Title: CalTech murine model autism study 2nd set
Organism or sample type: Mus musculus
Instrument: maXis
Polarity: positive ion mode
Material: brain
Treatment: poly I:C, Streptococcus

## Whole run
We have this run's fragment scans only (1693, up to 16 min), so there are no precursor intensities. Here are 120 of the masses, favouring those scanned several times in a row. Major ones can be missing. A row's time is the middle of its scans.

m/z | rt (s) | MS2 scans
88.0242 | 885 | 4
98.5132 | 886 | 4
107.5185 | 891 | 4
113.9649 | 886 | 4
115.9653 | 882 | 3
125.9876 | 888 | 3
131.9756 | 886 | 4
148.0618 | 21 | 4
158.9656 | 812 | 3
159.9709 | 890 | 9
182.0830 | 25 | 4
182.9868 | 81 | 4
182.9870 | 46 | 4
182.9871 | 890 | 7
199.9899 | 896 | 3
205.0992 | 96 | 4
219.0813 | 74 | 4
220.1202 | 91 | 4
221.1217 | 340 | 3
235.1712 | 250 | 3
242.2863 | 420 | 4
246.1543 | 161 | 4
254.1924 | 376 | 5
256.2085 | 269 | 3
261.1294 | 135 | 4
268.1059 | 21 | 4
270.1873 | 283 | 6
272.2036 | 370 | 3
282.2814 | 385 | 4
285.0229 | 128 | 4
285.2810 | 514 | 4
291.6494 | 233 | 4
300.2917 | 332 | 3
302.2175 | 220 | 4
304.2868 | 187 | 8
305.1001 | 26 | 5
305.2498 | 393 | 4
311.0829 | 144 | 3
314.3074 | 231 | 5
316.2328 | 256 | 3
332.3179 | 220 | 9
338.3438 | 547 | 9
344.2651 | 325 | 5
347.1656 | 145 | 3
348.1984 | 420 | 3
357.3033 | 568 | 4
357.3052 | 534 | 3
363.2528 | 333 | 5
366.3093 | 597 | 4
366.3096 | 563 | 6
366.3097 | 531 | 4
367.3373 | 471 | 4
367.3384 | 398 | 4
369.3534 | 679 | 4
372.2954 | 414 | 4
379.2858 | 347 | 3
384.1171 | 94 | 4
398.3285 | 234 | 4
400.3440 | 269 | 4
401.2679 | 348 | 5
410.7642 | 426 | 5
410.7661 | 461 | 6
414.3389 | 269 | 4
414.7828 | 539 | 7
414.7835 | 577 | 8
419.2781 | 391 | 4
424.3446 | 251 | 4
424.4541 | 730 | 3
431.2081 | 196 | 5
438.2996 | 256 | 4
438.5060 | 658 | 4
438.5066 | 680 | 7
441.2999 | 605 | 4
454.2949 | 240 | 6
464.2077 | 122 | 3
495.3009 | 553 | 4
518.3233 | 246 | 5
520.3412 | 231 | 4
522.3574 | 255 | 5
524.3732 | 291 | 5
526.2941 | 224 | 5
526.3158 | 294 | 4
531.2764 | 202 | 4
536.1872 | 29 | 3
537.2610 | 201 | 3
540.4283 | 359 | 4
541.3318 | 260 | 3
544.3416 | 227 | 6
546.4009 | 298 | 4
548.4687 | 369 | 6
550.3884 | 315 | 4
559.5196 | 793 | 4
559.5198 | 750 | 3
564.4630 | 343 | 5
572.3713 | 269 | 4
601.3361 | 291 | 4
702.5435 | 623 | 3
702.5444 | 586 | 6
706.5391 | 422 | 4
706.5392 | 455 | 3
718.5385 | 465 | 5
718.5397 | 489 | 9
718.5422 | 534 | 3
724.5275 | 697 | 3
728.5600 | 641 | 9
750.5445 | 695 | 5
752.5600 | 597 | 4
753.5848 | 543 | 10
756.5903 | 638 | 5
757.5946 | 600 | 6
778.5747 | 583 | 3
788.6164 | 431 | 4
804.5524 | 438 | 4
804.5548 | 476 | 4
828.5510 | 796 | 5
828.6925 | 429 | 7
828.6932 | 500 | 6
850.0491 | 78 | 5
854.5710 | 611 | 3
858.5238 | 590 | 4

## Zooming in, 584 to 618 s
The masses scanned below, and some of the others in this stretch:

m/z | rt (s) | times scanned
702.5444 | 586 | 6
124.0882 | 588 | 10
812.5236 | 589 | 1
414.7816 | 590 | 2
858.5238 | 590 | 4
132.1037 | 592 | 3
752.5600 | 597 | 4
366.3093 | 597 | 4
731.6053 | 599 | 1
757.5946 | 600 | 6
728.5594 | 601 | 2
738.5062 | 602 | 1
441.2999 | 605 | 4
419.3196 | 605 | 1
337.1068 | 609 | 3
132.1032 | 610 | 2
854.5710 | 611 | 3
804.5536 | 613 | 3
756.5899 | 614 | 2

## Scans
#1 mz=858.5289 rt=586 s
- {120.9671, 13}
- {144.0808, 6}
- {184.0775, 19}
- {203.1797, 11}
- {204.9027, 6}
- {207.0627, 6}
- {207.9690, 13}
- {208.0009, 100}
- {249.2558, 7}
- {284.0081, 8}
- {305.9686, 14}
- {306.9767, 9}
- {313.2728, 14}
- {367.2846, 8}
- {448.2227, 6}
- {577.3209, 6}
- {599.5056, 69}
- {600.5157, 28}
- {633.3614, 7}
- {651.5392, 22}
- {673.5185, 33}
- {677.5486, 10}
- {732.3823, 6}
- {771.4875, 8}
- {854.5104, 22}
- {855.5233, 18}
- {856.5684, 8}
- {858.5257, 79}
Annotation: Likely formula C46H78NO10P ([M+Na]+, ion C46H78NNaO10P+). Confidence 0.74.
Assigned peaks:
184.0775: C12H10NO+
207.0627: C9H12NaO4+
305.9686: C8H5NO10P+
858.5257: precursor

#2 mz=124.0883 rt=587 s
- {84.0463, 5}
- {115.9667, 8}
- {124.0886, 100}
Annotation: Best ion formula, uncertain: C6H10N3+. This scan alone may not settle the call.

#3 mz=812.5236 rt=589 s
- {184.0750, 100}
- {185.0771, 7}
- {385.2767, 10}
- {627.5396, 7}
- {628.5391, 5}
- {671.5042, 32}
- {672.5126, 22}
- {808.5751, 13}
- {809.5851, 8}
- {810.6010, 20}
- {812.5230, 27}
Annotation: Composition C47H75NO8P+; not identified further. Confidence 0.97. Class: Glycerophospholipids.
Assigned peaks:
184.0750: C5H15NO4P+
627.5396: C41H71O4+
628.5391: C40H70NO4+
672.5126: C41H71NO4P+
812.5230: precursor

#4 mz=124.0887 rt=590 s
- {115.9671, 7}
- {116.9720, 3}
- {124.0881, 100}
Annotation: Best ion formula, uncertain: C6H10N3+. This scan alone may not settle the call.

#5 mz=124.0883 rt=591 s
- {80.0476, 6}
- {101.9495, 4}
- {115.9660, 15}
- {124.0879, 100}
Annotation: Composition C6H10N3+; not identified further. This scan alone may not settle the call.

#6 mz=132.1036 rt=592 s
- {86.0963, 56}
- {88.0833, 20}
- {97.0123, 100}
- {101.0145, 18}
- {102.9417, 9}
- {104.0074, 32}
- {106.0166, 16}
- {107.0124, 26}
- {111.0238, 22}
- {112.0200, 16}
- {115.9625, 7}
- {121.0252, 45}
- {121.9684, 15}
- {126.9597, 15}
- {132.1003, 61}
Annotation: Composition C6H14NO2+; not identified further. This scan alone may not settle the call. Much of the strong signal is not assigned to this ion.

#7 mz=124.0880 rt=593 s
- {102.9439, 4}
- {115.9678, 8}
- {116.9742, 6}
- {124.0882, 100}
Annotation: Composition C6H10N3+; not identified further. This scan alone may not settle the call.

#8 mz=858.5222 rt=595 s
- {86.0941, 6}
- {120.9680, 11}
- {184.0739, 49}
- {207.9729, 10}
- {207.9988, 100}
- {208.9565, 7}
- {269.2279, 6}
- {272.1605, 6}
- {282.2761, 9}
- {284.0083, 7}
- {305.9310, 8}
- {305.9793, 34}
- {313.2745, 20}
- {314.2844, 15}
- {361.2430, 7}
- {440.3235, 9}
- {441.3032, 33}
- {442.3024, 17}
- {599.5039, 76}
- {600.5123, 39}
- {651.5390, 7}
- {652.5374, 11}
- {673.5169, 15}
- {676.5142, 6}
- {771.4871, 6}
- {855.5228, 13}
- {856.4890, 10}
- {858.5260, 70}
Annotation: A weak lead: PS 40:6, C46H78NO10P, [M+Na]+. This scan alone may not settle the call. Confidence 0.64.
Assigned peaks:
120.9680: C2H2O4P+
207.9988: C3H8NNaO6P+
313.2745: C19H37O3+
858.5260: precursor

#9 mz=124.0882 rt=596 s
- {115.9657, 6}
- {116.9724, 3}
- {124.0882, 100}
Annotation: Best ion formula, uncertain: C6H10N3+. This scan alone may not settle the call.

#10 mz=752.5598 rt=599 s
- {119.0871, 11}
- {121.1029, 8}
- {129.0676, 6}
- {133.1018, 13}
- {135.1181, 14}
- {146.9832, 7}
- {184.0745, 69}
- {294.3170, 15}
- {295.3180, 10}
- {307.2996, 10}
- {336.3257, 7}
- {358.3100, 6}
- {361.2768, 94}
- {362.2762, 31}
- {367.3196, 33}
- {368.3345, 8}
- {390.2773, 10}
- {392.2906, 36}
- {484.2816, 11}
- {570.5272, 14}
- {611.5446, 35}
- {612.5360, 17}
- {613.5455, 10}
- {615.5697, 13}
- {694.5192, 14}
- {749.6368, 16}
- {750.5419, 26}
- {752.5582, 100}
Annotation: Best ion formula, uncertain: C43H79NO7P+. Confidence 0.87. Class: Glycerophospholipids.
Assigned peaks:
119.0871: C9H11+
121.1029: C9H13+
133.1018: C10H13+
135.1181: C10H15+
184.0745: C5H15NO4P+
294.3170: C20H40N+
307.2996: C21H39O+
336.3257: C22H42NO+
361.2768: C23H37O3+
368.3345: C26H42N+
390.2773: C20H41NO4P+
484.2816: C25H43NO6P+
611.5446: C41H71O3+
694.5192: C40H73NO6P+ loss of C3H6O
752.5582: precursor

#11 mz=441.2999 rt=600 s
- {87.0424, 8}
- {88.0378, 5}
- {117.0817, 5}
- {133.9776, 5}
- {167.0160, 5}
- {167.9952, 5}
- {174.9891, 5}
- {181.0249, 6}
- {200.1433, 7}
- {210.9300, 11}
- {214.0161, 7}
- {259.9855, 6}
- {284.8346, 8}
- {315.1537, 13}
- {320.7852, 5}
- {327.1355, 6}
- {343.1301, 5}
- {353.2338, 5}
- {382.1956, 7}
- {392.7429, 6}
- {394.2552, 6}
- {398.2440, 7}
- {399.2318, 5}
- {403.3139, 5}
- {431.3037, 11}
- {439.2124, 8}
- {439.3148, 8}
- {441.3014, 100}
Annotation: Composition C26H42NaO4+; not identified further. This ion alone may not settle the call.

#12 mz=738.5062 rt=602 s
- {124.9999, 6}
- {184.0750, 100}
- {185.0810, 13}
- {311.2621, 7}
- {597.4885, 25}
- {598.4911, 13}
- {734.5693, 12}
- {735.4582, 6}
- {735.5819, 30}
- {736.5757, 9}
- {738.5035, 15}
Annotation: Composition C41H73NO8P+; not identified further. Confidence 0.99.
Assigned peaks:
124.9999: C2H6O4P+
184.0750: C5H15NO4P+
311.2621: C19H35O3+

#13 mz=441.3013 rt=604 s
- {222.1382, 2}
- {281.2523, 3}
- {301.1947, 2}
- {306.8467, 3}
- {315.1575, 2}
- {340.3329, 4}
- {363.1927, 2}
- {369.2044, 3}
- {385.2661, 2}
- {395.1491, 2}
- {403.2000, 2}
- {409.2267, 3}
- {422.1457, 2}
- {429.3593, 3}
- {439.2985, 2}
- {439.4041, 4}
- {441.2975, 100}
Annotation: Best ion formula, uncertain: C26H42NaO4+. This ion alone may not settle the call.

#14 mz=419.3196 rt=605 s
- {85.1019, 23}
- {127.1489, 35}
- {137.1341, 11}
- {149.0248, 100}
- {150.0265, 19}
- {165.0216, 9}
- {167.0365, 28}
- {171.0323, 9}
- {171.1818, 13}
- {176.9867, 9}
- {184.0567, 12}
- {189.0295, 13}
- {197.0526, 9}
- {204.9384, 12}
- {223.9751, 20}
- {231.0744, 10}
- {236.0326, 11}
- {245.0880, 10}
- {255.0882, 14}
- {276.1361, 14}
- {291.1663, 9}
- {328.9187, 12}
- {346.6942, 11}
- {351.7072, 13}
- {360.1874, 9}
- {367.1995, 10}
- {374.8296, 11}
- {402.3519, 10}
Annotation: Composition C26H43O4+; not identified further. Confidence 0.92. Class: Benzene and substituted derivatives. This scan alone may not settle the call.
Assigned peaks:
85.1019: C6H13+
127.1489: C9H19+
137.1341: C10H17+
149.0248: C8H5O3+
167.0365: C8H7O4+
Candidates for C26H42O4 [M+H]+, with the chance of each:
Diisononyl phthalate, CC(C)CCCCCCOC(=O)c1ccccc1C(=O)OCCCCCCC(C)C (17%)
Octyl decyl phthalate, CCCCCCCCCCOC(=O)c1ccccc1C(=O)OCCCCCCCC (3%)
something else (80%)

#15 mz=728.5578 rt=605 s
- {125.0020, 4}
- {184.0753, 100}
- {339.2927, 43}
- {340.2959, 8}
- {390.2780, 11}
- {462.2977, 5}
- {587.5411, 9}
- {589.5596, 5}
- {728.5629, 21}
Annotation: Composition C41H79NO7P+; not identified further. Confidence 0.98. Class: Glycerophospholipids.
Assigned peaks:
125.0020: C2H6O4P+
339.2927: C21H39O3+
390.2780: C20H41NO4P+
462.2977: C23H45NO6P+
587.5411: C39H71O3+
589.5596: C39H73O3+
728.5629: precursor

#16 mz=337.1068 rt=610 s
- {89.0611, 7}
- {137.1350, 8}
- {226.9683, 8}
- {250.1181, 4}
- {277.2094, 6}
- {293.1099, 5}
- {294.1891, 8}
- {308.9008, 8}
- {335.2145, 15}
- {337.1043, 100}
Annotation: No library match. No confident formula. By mass alone: 137.1350 C10H17+, 89.0611 C4H9O2+. Possible markers: 89.0611 (polyethylene glycol unit).

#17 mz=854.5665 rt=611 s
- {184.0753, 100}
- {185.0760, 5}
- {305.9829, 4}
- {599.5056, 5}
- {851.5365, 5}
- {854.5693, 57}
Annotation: [M+H]+ of PC 42:10, C50H80NO8P. Confidence 0.93.

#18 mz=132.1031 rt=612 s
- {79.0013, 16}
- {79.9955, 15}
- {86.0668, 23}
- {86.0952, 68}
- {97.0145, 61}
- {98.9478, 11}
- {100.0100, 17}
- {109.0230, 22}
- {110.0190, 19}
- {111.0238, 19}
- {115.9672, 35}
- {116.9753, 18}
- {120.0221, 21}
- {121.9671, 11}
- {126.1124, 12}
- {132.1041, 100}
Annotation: Composition C6H14NO2+; not identified further. Much of the strong signal is not assigned to this ion.

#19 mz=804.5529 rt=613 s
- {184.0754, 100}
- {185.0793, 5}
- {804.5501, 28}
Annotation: Level 3: PC 38:7 | C46H78NO8P | [M+H]+. Only the total of carbons and double bonds is known.

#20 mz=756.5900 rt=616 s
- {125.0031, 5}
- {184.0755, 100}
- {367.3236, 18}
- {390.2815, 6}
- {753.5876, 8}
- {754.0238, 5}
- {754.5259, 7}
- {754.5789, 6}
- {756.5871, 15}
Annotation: Best ion formula, uncertain: C43H83NO7P+. Confidence 0.81. Class: Glycerophospholipids.
Assigned peaks:
367.3236: C23H43O3+

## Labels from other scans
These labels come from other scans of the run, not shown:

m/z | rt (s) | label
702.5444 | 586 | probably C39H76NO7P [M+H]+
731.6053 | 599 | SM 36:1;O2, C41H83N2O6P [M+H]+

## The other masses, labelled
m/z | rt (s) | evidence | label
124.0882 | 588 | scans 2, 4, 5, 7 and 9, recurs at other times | tentatively C6H10N3+ (perhaps background, or a peak's tail)
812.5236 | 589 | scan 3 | C47H75NO8P+
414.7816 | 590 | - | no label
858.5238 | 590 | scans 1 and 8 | tentatively PS 40:6, C46H78NO10P [M+Na]+
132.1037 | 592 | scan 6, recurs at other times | probably C6H14NO2+ (the spectrum may be mixed) (perhaps background, or a peak's tail)
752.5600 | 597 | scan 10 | tentatively C43H79NO7P+
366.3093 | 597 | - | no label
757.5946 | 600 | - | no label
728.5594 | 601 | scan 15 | C41H79NO7P+
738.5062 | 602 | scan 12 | C41H73NO8P+
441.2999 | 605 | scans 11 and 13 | probably C26H42NaO4+
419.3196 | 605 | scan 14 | probably C26H43O4+
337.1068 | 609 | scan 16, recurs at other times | no label (perhaps background, or a peak's tail)
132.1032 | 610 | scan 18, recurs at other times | probably C6H14NO2+ (the spectrum may be mixed) (perhaps background, or a peak's tail)
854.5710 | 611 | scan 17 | PC 42:10, C50H80NO8P [M+H]+
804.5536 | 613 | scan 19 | PC 38:7, C46H78NO8P [M+H]+
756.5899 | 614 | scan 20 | tentatively C43H83NO7P+